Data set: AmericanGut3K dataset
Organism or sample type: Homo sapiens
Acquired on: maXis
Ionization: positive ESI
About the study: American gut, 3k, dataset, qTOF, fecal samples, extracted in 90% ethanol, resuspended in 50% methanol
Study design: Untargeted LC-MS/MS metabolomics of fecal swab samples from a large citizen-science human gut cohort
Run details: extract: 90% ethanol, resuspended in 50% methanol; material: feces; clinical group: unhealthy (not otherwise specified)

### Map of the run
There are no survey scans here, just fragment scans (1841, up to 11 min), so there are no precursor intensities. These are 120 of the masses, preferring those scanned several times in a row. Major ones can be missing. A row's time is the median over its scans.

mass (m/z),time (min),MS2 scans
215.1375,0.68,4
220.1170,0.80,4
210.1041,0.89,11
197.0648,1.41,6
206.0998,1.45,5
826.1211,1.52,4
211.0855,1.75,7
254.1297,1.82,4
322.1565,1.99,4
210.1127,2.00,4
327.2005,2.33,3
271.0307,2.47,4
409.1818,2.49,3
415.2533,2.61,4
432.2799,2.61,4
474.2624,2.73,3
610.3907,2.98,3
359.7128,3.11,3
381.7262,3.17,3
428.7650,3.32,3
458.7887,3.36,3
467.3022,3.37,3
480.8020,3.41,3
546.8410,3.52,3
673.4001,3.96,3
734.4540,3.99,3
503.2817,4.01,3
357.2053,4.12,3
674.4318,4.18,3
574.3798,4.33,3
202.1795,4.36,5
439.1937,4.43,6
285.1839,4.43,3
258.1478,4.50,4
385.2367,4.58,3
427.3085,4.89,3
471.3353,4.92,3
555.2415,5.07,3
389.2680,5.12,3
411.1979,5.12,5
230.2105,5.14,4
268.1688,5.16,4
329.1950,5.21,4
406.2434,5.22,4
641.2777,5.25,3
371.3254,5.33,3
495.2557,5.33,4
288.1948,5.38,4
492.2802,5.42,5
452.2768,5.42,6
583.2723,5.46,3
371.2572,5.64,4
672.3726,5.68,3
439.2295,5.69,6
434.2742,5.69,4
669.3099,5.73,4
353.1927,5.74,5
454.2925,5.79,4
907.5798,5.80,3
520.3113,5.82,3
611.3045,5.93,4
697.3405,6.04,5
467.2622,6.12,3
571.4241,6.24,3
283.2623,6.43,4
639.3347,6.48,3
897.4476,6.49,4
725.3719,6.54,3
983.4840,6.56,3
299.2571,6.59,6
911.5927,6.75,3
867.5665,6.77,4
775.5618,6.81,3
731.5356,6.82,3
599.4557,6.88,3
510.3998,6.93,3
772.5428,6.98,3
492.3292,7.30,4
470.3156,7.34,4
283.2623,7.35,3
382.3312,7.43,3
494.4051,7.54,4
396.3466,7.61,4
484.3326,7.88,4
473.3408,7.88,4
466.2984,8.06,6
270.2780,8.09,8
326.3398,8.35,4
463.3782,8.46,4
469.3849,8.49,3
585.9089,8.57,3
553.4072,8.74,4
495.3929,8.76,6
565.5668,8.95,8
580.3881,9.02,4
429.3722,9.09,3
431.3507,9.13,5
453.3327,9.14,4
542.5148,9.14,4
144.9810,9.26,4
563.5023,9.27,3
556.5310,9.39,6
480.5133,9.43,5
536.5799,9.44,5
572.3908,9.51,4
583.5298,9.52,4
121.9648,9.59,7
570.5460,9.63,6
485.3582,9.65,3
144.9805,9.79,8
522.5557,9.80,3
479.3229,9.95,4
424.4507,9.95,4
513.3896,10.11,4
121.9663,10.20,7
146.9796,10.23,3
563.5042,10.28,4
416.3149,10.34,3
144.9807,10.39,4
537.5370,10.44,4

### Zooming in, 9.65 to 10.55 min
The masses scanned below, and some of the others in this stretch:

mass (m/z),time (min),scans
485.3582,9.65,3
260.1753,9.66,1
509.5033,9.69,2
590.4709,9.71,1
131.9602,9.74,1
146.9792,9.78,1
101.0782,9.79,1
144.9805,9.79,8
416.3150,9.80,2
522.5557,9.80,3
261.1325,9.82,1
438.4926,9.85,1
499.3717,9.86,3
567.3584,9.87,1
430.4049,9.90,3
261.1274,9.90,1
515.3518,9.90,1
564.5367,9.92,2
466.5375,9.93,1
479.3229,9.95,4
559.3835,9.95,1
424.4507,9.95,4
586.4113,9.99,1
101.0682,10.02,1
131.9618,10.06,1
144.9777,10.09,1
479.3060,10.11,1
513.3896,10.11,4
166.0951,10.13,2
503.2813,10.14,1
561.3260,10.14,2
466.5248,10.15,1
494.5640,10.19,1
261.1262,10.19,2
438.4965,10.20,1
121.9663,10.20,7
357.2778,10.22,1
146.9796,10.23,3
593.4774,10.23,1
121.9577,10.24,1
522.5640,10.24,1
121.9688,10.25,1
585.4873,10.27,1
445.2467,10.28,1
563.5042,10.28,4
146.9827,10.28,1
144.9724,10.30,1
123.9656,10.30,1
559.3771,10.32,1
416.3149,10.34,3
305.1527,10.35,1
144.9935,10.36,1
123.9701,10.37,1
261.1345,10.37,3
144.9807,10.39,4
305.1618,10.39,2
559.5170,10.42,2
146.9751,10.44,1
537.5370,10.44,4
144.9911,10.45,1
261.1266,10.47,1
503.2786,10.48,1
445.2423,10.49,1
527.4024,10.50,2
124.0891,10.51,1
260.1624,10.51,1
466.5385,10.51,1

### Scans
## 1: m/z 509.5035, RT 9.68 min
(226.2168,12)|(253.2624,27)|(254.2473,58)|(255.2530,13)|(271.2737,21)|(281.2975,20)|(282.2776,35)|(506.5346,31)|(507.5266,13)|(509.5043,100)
Best ion formula, uncertain: C32H65N2O2+. A better scan would help confirm this. Confidence 0.78.
Possible structures for C32H64N2O2 [M+H]+ (probability):
  N-[2-(tetradecanoylamino)ethyl]hexadecanamide, CCCCCCCCCCCCCCCC(=O)NCCNC(=O)CCCCCCCCCCCCC, p=9%
  N-[4-(tetradecanoylamino)butyl]tetradecanamide, CCCCCCCCCCCCCC(=O)NCCCCNC(=O)CCCCCCCCCCCCC, p=3%
  other, p=88%
Peak formulas, by exact mass:
  m/z 509.5043 precursor
  m/z 282.2776 C18H36NO+
  m/z 271.2737 C16H35N2O+
  m/z 254.2473 C16H32NO+
  m/z 253.2624 C16H33N2+
  m/z 226.2168 C14H28NO+

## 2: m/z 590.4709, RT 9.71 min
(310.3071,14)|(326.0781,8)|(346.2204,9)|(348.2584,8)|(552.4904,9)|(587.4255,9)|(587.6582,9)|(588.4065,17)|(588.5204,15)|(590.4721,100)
Best ion formula, uncertain: C36H64NO5+. A better scan would help confirm this.

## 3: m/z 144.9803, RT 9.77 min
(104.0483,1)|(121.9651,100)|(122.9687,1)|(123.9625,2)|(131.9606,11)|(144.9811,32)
Best ion formula, uncertain: C2H7ClO3P+. A better scan would help confirm this. Some main peaks are unassigned, so the spectrum may be mixed.

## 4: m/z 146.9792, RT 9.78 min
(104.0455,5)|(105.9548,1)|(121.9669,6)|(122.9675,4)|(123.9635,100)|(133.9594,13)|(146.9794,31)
Reads as inorganic or metal-containing ion. Confidence 0.80.

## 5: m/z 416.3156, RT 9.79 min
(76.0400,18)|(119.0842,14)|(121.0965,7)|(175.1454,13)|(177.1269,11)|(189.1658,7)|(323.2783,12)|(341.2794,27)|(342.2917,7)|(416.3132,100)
Tentatively Glycolithocholic acid, CC(CCC(=O)NCC(=O)O)C1CCC2C3CCC4CC(O)CCC4(C)C3CCC12C (C26H43NO4, [M+H-H2O]+). Confidence 0.63. Likely class: Steroids and steroid derivatives.
Possible structures (probability):
  Glycolithocholic acid, CC(CCC(=O)NCC(=O)O)C1CCC2C3CCC4CC(O)CCC4(C)C3CCC12C as [M+H-H2O]+, p=63%
  CC(CCC(=O)NCC(=O)O)C1CCC2C3CCC4CC=CCC4(C)C3CCC12C as [M+H]+ (in silico), p=3%
  other, p=34%
Peak formulas, by exact mass:
  m/z 416.3132 precursor
  m/z 341.2794 C24H37O+
  m/z 177.1269 C12H17O+
  m/z 175.1454 C13H19+
  m/z 119.0842 C9H11+
  m/z 76.0400 C2H6NO2+

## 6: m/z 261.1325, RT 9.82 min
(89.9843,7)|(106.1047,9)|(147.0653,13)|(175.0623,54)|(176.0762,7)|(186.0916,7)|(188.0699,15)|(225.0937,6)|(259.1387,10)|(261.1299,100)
Ranked ion formulas (unconfirmed): C13H17N4O2+ 0.10.

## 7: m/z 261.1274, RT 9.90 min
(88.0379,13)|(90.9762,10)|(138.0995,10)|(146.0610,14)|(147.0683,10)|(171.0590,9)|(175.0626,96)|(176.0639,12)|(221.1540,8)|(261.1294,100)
Best ion formula, uncertain: C19H17O+. A better scan would help confirm this.

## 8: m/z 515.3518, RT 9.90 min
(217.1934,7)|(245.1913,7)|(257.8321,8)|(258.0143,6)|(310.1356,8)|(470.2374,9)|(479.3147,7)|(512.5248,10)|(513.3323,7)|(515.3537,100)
Best ion formula, uncertain: C28H51O8+. A better scan would help confirm this.

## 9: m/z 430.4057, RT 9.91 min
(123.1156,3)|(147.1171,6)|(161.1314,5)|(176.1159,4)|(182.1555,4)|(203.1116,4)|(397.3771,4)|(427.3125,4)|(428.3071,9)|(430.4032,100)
Best ion formula, uncertain: C29H52NO+. A better scan would help confirm this.

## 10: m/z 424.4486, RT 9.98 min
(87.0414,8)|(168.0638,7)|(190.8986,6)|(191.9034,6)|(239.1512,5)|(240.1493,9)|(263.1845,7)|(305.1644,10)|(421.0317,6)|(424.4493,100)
Best ion formula, uncertain: C28H58NO+. A better scan would help confirm this.

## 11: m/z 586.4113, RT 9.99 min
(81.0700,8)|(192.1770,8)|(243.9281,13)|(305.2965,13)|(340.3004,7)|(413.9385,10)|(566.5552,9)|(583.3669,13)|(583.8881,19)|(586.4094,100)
Low-mass fragments fit 81.0700 C6H9+.

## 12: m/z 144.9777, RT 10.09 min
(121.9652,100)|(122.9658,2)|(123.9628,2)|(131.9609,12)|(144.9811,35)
Reads as inorganic or metal-containing ion. Confidence 0.80.

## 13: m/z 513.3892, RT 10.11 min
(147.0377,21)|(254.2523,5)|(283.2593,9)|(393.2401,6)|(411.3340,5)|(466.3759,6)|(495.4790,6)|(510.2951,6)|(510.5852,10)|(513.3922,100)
Best ion formula, uncertain: C33H53O4+. A better scan would help confirm this.

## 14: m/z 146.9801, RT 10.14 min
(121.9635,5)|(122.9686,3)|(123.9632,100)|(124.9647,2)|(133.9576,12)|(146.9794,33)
Reads as inorganic or metal-containing ion. Confidence 0.80.

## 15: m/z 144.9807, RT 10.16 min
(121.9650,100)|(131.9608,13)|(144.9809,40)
Best ion formula, uncertain: C2H7ClO3P+. A better scan would help confirm this. Some main peaks are unassigned, so the spectrum may be mixed.

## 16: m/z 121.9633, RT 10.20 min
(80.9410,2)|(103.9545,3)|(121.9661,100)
Reads as inorganic or metal-containing ion. A better scan would help confirm this. Confidence 0.77.

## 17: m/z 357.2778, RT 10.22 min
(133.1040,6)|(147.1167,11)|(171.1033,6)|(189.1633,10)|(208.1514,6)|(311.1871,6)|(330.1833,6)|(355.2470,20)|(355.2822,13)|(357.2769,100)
The ion is C24H37O2+. A better scan would help confirm this.

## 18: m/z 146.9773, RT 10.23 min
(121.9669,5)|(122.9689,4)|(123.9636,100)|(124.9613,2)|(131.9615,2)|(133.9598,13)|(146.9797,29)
Reads as inorganic or metal-containing ion. Confidence 0.80.

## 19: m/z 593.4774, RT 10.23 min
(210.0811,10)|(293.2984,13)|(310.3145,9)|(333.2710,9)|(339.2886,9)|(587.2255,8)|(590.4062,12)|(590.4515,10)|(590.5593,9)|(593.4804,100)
Best ion formula, uncertain: C36H65O6+. A better scan would help confirm this.

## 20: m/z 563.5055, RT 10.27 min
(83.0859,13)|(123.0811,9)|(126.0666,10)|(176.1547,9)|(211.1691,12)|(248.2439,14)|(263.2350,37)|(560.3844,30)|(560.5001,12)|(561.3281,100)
The ion is C36H67O4+. A better scan would help confirm this. Some main peaks are unassigned, so the spectrum may be mixed.

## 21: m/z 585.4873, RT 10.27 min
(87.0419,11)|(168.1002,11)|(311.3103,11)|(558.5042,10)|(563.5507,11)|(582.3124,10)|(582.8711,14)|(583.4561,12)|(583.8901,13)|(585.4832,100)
The ion is C36H66NaO4+. This ion alone may not settle the call.

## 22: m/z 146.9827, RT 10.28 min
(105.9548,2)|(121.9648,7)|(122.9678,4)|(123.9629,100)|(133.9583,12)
Reads as inorganic or metal-containing ion. Confidence 0.80.

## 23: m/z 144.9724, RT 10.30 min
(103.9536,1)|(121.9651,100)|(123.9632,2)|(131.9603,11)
Reads as inorganic or metal-containing ion. A better scan would help confirm this. Confidence 0.69.

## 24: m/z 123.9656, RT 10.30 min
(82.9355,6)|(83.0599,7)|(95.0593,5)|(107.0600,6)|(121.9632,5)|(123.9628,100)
Reads as inorganic or metal-containing ion. A better scan would help confirm this. Confidence 0.71.

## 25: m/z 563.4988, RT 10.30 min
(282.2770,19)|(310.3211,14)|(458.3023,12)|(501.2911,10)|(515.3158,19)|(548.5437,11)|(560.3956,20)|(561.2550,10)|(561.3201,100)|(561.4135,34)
Best ion formula, uncertain: C36H67O4+. A better scan would help confirm this. Some main peaks are unassigned, so the spectrum may be mixed.

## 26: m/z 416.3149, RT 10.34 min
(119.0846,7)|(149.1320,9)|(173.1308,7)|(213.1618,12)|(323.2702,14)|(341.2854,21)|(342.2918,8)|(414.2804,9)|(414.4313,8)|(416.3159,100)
The ion is C26H42NO3+.

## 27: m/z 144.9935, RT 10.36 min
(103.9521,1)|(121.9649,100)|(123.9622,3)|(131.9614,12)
Reads as inorganic or metal-containing ion. Confidence 0.80.

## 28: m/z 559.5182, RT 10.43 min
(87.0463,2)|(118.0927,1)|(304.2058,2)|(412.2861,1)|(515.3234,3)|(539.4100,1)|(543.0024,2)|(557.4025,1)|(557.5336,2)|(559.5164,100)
Best ion formula, uncertain: C34H68N2NaO2+. This ion alone may not settle the call.

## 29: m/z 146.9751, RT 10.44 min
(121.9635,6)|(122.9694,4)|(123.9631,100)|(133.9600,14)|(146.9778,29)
Reads as inorganic or metal-containing ion. Confidence 0.80.

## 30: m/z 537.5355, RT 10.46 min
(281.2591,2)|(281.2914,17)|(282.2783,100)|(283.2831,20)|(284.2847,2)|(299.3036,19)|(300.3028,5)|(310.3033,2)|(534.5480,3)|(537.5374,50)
[M+H]+ of C34H68N2O2; a weak lead is N-[2-(hexadecanoylamino)ethyl]hexadecanamide, CCCCCCCCCCCCCCCC(=O)NCCNC(=O)CCCCCCCCCCCCCCC or something close to it. Confidence 0.68.
Peak formulas, by exact mass:
  m/z 537.5374 precursor
  m/z 299.3036 C18H39N2O+
  m/z 282.2783 C18H36NO+
  m/z 281.2914 C18H37N2+

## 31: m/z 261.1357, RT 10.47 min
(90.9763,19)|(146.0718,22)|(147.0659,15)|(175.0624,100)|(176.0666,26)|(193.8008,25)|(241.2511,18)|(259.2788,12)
Ranked ion formulas (unconfirmed): C13H17N4O2+ 0.10.

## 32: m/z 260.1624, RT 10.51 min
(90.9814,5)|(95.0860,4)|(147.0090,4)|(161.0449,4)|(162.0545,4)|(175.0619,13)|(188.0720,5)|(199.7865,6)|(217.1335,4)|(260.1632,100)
C16H22NO2+; most likely C16H21NO2 as [M+H]+. No structure assigned.

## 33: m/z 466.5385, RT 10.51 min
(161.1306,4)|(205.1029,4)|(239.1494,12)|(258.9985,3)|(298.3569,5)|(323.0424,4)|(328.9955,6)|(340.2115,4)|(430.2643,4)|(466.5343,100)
Best ion formula, uncertain: C32H68N+. A better scan would help confirm this.

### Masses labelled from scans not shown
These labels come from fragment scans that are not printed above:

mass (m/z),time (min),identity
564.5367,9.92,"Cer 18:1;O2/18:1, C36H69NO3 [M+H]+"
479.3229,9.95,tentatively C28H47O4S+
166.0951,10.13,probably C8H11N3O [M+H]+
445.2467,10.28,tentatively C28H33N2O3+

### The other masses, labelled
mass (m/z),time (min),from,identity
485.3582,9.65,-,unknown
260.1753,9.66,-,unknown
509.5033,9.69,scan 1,tentatively C32H65N2O2+
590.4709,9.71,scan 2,tentatively C36H64NO5+
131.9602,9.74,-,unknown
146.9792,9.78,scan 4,probably an inorganic or metal-containing ion
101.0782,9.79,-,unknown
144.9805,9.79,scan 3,tentatively C2H7ClO3P+ (the spectrum may be mixed)
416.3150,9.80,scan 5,"tentatively Glycolithocholic acid, C26H43NO4 [M+H-H2O]+"
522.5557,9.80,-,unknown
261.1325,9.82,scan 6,unknown
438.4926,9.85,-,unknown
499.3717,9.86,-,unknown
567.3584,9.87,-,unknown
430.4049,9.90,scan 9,tentatively C29H52NO+
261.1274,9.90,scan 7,tentatively C19H17O+
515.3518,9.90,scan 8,tentatively C28H51O8+
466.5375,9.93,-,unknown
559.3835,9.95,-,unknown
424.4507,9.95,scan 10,tentatively C28H58NO+
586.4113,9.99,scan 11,unknown
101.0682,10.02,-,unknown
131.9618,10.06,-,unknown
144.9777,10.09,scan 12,probably an inorganic or metal-containing ion
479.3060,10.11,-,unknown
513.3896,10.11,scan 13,tentatively C33H53O4+
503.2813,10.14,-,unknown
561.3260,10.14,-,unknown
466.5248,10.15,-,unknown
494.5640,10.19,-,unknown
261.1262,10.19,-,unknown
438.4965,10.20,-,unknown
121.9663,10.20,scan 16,probably an inorganic or metal-containing ion
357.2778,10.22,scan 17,probably C24H37O2+
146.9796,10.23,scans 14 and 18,probably an inorganic or metal-containing ion
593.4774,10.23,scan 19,tentatively C36H65O6+
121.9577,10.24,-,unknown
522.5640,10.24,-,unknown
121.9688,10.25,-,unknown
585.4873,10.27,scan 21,probably C36H66NaO4+
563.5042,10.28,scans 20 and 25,probably C36H67O4+ (the spectrum may be mixed)
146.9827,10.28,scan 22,probably an inorganic or metal-containing ion
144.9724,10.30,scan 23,probably an inorganic or metal-containing ion
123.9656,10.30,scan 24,probably an inorganic or metal-containing ion
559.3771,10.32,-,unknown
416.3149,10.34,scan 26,probably C26H42NO3+
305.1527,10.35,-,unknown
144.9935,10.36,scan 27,probably an inorganic or metal-containing ion
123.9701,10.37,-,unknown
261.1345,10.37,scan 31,unknown
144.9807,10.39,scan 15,tentatively C2H7ClO3P+ (the spectrum may be mixed)
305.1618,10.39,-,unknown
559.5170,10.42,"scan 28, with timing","probably [M+Na]+ of the molecule that gives 537.5370 (tentatively N-[2-(hexadecanoylamino)ethyl]hexadecanamide or an isomer), usually a lab contaminant"
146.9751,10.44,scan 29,probably an inorganic or metal-containing ion
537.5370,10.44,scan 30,"tentatively N-[2-(hexadecanoylamino)ethyl]hexadecanamide or an isomer, C34H68N2O2 [M+H]+, usually a lab contaminant"
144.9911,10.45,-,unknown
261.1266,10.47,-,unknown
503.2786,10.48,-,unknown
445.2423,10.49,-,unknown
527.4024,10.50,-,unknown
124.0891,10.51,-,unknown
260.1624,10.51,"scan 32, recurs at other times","probably C16H21NO2 [M+H]+ (perhaps background, or a peak's tail)"
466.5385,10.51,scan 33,tentatively C32H68N+

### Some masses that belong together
- At 10.44 min, 2 masses probably come from one molecule, tentatively N-[2-(hexadecanoylamino)ethyl]hexadecanamide or an isomer (C34H68N2O2), usually a lab contaminant: 537.5370 [M+H]+ and 559.5170 [M+Na]+.